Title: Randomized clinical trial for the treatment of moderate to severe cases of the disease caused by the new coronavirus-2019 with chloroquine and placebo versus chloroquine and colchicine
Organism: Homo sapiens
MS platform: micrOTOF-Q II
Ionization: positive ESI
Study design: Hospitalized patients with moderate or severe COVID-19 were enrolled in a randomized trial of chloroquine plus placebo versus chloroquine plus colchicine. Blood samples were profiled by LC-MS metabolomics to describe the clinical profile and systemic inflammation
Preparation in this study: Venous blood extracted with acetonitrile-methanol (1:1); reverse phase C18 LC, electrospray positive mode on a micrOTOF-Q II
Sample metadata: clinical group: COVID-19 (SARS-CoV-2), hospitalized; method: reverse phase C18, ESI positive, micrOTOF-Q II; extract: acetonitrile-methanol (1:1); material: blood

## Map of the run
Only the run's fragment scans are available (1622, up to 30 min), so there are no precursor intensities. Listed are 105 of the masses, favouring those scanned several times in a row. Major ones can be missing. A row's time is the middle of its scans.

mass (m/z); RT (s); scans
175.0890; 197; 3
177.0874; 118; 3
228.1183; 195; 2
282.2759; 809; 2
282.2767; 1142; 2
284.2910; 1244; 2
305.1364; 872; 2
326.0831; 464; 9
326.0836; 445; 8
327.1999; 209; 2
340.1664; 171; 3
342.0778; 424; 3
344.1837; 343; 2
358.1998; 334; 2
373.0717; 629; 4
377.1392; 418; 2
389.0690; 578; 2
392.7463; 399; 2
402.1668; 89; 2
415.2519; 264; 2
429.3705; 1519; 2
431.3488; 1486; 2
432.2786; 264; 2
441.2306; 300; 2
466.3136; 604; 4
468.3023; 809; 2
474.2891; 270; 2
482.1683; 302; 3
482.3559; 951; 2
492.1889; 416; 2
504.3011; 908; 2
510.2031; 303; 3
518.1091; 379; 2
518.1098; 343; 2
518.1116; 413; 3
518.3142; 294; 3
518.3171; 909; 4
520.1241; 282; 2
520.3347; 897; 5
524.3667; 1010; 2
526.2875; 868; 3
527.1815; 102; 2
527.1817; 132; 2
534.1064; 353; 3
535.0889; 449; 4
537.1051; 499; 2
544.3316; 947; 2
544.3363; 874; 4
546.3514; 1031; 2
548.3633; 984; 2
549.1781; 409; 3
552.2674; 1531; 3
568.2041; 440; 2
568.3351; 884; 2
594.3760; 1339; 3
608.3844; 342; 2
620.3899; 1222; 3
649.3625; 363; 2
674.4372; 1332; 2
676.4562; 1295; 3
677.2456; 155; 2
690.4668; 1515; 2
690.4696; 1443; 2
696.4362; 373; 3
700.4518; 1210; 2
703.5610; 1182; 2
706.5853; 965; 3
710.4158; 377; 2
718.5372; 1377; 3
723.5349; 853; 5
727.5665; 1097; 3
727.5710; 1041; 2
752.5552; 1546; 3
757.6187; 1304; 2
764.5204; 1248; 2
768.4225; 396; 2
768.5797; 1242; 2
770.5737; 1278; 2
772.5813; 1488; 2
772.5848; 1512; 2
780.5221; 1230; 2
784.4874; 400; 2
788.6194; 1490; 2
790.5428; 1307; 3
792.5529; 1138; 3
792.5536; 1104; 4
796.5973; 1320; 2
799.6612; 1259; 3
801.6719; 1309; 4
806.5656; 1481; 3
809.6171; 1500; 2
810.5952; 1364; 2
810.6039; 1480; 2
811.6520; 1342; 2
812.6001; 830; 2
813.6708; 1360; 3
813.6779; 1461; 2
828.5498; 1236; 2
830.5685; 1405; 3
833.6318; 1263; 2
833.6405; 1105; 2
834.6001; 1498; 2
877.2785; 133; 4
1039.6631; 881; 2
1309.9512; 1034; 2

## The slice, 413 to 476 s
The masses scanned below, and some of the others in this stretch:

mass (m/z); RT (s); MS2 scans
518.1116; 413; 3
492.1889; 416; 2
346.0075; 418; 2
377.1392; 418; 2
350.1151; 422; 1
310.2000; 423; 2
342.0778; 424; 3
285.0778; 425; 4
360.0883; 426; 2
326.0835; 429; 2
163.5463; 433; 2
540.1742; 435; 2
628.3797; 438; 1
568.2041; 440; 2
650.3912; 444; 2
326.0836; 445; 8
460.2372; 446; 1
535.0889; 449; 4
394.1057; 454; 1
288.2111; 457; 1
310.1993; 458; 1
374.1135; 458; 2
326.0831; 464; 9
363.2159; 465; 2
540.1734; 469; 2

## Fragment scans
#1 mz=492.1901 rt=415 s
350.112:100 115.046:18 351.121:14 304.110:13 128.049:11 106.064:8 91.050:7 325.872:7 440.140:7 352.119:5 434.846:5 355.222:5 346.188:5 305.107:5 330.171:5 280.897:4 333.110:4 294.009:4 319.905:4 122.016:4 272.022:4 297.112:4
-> [M+H]+ of C22H29N5O6S; best candidate, uncertain: CCN1CCN(C(=O)NC(C(=O)NCC2NC(C(=O)O)C(C)(C)S2)c2ccccc2)C(=O)C1=O. Confidence 0.69.
Assigned peaks:
440.140 = C21H22N5O4S+
304.110 = C15H18N3O2S+ (C7H12N2O4 lost)
128.049 = C9H6N+
106.064 = C7H8N+
91.050 = C2H7N2O2+
Ranked candidates for C22H29N5O6S [M+H]+:
69% CCN1CCN(C(=O)NC(C(=O)NCC2NC(C(=O)O)C(C)(C)S2)c2ccccc2)C(=O)C1=O
31% not listed

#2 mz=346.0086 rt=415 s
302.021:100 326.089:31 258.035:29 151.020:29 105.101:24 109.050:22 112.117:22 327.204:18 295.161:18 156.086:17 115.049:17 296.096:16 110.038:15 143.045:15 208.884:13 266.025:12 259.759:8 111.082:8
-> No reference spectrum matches. Formula: undetermined. Neutral losses: CO2 to 302.021. Low-mass fragments fit 111.082 C7H11O+, 105.101 C4H13N2O+.

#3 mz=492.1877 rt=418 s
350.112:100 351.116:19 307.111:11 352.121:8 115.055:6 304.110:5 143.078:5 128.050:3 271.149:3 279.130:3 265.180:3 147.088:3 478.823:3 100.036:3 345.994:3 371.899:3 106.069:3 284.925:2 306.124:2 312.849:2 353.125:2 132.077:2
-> [M+H]+ of C22H29N5O6S; a weak lead is CCN1CCN(C(=O)NC(C(=O)NCC2NC(C(=O)O)C(C)(C)S2)c2ccccc2)C(=O)C1=O or something close to it. Confidence 0.52.
Assigned peaks:
307.111 = C15H19N2O3S+ (C7H11N3O3 lost)
304.110 = C15H18N3O2S+ (C7H12N2O4 lost)
115.055 = C9H7+
Ranked candidates for C22H29N5O6S [M+H]+:
41% CCN1CCN(C(=O)NC(C(=O)NCC2NC(C(=O)O)C(C)(C)S2)c2ccccc2)C(=O)C1=O
59% not listed

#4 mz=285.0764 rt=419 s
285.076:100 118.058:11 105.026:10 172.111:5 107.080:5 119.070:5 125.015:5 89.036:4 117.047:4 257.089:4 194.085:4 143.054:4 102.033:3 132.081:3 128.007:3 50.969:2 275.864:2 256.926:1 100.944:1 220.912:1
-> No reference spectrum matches. Formula: undetermined. Low-mass fragments fit 132.081 C9H10N+, 119.070 C5H11O3+, 107.080 C3H11N2O2+.

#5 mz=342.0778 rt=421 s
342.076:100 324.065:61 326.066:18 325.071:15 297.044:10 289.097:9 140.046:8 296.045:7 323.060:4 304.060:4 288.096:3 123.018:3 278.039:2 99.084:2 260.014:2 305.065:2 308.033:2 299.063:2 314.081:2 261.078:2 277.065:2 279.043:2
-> Ion formula probably C18H14ClFN3O+.

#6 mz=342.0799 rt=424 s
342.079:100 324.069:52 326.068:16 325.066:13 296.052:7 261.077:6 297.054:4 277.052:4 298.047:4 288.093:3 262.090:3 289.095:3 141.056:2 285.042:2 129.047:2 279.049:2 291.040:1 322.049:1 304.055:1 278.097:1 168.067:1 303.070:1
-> [M+H]+ of C18H13ClFN3O; a weak lead is alpha-Hydroxymidazolam, OCc1ncc2n1-c1ccc(Cl)cc1C(c1ccccc1F)=NC2 or something close to it. Confidence 0.69.
Assigned peaks:
342.079 = C18H14ClFN3O+ precursor
324.069 = C18H12ClFN3+ (H2O lost)
288.093 = C18H11FN3+
Ranked candidates for C18H13ClFN3O [M+H]+:
40% alpha-Hydroxymidazolam, OCc1ncc2n1-c1ccc(Cl)cc1C(c1ccccc1F)=NC2
5% OCc1cn2c(n1)CN=C(c1ccccc1F)c1cc(Cl)ccc1-2
5% 4-hydroxymidazolam, Cc1ncc2n1-c1ccc(Cl)cc1C(c1ccccc1F)=NC2O
50% not listed

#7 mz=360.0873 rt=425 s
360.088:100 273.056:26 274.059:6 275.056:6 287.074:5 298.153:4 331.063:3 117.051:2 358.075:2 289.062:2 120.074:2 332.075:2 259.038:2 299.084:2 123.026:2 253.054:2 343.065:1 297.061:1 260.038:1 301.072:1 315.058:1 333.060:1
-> Ion formula probably C18H16ClFN3O2+. Another ion of the same compound would help confirm this. Confidence 0.58.
Assigned peaks:
360.088 = C18H16ClFN3O2+ precursor
343.065 = C18H13ClFN2O2+ (NH3 lost)
331.063 = C17H13ClFN2O2+ (CH3N lost)
301.072 = C16H14ClN2O2+ (C2H2FN lost)
287.074 = C16H13ClFN2+ (C2H3NO2 lost)
275.056 = C14H12ClN2O2+ (C4H4FN lost)
273.056 = C15H11ClFN2+ (C3H5NO2 lost)
260.038 = C13H8ClFN3+ (C5H8O2 lost)

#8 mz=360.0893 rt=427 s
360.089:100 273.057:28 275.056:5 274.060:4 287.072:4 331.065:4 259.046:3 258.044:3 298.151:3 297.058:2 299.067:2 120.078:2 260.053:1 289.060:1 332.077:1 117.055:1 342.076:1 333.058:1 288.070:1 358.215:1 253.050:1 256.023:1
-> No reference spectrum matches. Formula candidates: C18H18NO5S+ 0.58. If right, neutral C18H17NO5S, [M+H]+. Assuming C18H18NO5S+: fragment formulas: 331.065 C17H15O5S+, 297.058 C17H13O3S+, 287.072 C16H15O3S+, 273.057 C15H13O3S+, 258.044 C10H12NO5S+, 117.055 C5H9O3+.

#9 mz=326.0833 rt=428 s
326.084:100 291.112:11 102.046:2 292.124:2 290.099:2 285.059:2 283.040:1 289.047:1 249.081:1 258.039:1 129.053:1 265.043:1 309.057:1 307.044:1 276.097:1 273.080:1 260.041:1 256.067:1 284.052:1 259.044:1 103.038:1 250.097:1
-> Ion formula probably C18H14ClFN3+. A better scan would help confirm this.

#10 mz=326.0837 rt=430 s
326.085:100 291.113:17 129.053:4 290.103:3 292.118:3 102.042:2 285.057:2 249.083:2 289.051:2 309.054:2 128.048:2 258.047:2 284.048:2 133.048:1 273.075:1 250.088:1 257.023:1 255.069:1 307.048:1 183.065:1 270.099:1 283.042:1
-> [M+H]+ of C18H13ClFN3; best candidate, uncertain: Midazolam, Cc1ncc2n1-c1ccc(Cl)cc1C(c1ccccc1F)=NC2. Confidence 0.62. Class: Benzodiazepines.
Assigned peaks:
326.085 = C18H14ClFN3+ precursor
285.057 = C16H11ClFN2+ (C2H3N lost)
283.042 = C16H9ClFN2+ (C2H5N lost)
258.047 = C15H10ClFN+ (C3H4N2 lost)
255.069 = C15H12ClN2+ (C3H2FN lost)
249.083 = C16H10FN2+ (C2H4ClN lost)
128.048 = C9H6N+ (C9H8ClFN2 lost)
Ranked candidates for C18H13ClFN3 [M+H]+:
62% Midazolam, Cc1ncc2n1-c1ccc(Cl)cc1C(c1ccccc1F)=NC2
4% Cc1cc2n(n1)-c1ccc(Cl)cc1C(c1ccccc1F)=NC2 (in silico)
34% not listed

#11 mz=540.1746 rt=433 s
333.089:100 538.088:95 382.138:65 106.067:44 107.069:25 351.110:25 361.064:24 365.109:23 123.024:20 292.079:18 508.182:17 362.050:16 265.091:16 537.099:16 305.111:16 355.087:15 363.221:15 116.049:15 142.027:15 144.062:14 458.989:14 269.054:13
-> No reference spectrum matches. Formula: undetermined. Low-mass fragments fit 107.069 C4H11O3+.

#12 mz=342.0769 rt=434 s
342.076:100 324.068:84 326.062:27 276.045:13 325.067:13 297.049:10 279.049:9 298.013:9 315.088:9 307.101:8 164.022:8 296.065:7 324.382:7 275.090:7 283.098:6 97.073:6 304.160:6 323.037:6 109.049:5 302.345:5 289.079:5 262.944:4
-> Likely alpha-Hydroxymidazolam, OCc1ncc2n1-c1ccc(Cl)cc1C(c1ccccc1F)=NC2 (C18H13ClFN3O, [M+H]+). Confidence 0.83.
Assigned peaks:
342.076 = C18H14ClFN3O+ precursor
324.068 = C18H12ClFN3+ (H2O lost)
Ranked candidates for C18H13ClFN3O [M+H]+:
83% alpha-Hydroxymidazolam, OCc1ncc2n1-c1ccc(Cl)cc1C(c1ccccc1F)=NC2
17% not listed

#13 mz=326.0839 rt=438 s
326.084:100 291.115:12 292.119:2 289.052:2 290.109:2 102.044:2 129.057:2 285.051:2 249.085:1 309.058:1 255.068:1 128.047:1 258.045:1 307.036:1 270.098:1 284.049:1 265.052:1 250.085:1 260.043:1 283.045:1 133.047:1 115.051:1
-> [M+H]+ of C18H13ClFN3; best candidate, uncertain: Midazolam, Cc1ncc2n1-c1ccc(Cl)cc1C(c1ccccc1F)=NC2. Confidence 0.62.
Assigned peaks:
326.084 = C18H14ClFN3+ precursor
309.058 = C18H11ClFN2+ (NH3 lost)
290.109 = C18H13FN3+ (HCl lost)
283.045 = C16H9ClFN2+ (C2H5N lost)
265.052 = C16H10ClN2+ (C2H4FN lost)
258.045 = C15H10ClFN+ (C3H4N2 lost)
255.068 = C15H12ClN2+ (C3H2FN lost)
Ranked candidates for C18H13ClFN3 [M+H]+:
62% Midazolam, Cc1ncc2n1-c1ccc(Cl)cc1C(c1ccccc1F)=NC2
4% Cc1cc2n(n1)-c1ccc(Cl)cc1C(c1ccccc1F)=NC2 (in silico)
34% not listed

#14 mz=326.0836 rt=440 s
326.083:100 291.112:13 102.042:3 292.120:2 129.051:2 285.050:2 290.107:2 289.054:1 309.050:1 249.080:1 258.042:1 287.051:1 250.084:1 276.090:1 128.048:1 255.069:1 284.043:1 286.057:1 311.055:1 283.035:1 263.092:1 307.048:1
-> The ion is C18H14ClFN3+. A better scan would help confirm this.

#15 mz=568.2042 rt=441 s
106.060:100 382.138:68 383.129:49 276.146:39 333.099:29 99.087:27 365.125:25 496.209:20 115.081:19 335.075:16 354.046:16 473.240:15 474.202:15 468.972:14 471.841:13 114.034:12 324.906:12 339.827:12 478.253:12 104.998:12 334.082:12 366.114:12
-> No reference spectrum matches. Formula: undetermined. Neutral losses: C8H13NO5 to 365.125.

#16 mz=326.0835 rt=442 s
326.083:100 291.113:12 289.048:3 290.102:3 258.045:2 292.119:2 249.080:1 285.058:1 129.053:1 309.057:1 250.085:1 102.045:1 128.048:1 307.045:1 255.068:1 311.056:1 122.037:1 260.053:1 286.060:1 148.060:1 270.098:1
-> [M+H]+ of C18H13ClFN3; best candidate, uncertain: Midazolam, Cc1ncc2n1-c1ccc(Cl)cc1C(c1ccccc1F)=NC2. Confidence 0.62.
Assigned peaks:
326.083 = C18H14ClFN3+ precursor
309.057 = C18H11ClFN2+ (NH3 lost)
285.058 = C16H11ClFN2+ (C2H3N lost)
258.045 = C15H10ClFN+ (C3H4N2 lost)
255.068 = C15H12ClN2+ (C3H2FN lost)
249.080 = C16H10FN2+ (C2H4ClN lost)
128.048 = C9H6N+ (C9H8ClFN2 lost)
102.045 = C3H5FN3+
Ranked candidates for C18H13ClFN3 [M+H]+:
62% Midazolam, Cc1ncc2n1-c1ccc(Cl)cc1C(c1ccccc1F)=NC2
4% Cc1cc2n(n1)-c1ccc(Cl)cc1C(c1ccccc1F)=NC2 (in silico)
34% not listed

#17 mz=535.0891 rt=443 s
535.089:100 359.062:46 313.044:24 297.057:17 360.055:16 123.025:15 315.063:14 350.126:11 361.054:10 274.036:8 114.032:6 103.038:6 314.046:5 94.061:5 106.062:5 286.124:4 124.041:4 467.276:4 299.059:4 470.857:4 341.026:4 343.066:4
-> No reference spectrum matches. Formula: undetermined. Low-mass fragments fit 103.038 C4H7O3+.

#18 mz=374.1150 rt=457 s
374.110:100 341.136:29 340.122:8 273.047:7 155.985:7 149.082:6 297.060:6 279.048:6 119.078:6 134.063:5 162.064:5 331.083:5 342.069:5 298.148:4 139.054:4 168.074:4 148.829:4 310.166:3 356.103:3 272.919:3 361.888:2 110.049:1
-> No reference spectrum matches. Formula candidates: C18H20N3O4S+ 0.63; C16H19F3N3O2S+ 0.27. If right, neutral C18H19N3O4S, [M+H]+. Assuming C18H20N3O4S+: assigned ions: 356.103 C18H18N3O3S+, 297.060 C17H13O3S+, 279.048 C17H11O2S+, 273.047 C17H9N2S+, 155.985 C4H2N3O2S+, 149.082 C6H13O4+, 134.063 C5H12NOS+. Neutral losses: H2O to 356.103.

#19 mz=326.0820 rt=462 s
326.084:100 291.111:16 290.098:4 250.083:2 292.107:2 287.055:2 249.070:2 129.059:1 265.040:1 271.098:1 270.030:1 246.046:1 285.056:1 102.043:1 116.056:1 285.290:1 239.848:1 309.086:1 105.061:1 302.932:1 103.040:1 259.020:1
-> Ion formula probably C18H14ClFN3+.

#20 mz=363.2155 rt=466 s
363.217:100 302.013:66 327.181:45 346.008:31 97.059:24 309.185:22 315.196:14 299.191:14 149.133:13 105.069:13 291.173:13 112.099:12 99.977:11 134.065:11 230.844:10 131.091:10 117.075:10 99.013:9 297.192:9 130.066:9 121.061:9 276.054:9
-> Ion formula probably C21H31O5+. A better scan would help confirm this.

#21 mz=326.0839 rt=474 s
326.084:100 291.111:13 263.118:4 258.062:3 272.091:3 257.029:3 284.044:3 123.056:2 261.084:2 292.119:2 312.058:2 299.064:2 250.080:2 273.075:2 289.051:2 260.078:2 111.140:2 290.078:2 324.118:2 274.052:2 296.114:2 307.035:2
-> Ion formula probably C18H14ClFN3+.

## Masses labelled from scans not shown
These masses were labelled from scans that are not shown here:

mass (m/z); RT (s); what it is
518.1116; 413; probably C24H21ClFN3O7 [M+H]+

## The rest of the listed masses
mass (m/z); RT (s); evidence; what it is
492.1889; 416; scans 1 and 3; tentatively CCN1CCN(C(=O)NC(C(=O)NCC2NC(C(=O)O)C(C)(C)S2)c2ccccc2)C(=O)C1=O, C22H29N5O6S [M+H]+
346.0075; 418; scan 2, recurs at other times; unknown (perhaps background, or a peak's tail)
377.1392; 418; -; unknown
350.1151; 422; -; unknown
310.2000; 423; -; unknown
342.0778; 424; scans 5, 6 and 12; likely alpha-Hydroxymidazolam, C18H13ClFN3O [M+H]+
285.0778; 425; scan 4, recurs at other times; unknown (perhaps background, or a peak's tail)
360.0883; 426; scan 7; tentatively C18H16ClFN3O2+
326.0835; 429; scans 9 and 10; tentatively Midazolam, C18H13ClFN3 [M+H]+
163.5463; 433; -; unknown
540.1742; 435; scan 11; unknown
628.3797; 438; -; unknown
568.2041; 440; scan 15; unknown
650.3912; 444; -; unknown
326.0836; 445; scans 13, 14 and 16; tentatively Midazolam, C18H13ClFN3 [M+H]+
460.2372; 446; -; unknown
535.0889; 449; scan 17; unknown
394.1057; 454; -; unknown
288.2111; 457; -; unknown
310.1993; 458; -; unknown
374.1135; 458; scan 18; unknown
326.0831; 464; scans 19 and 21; tentatively C18H14ClFN3+
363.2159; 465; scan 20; tentatively C21H31O5+
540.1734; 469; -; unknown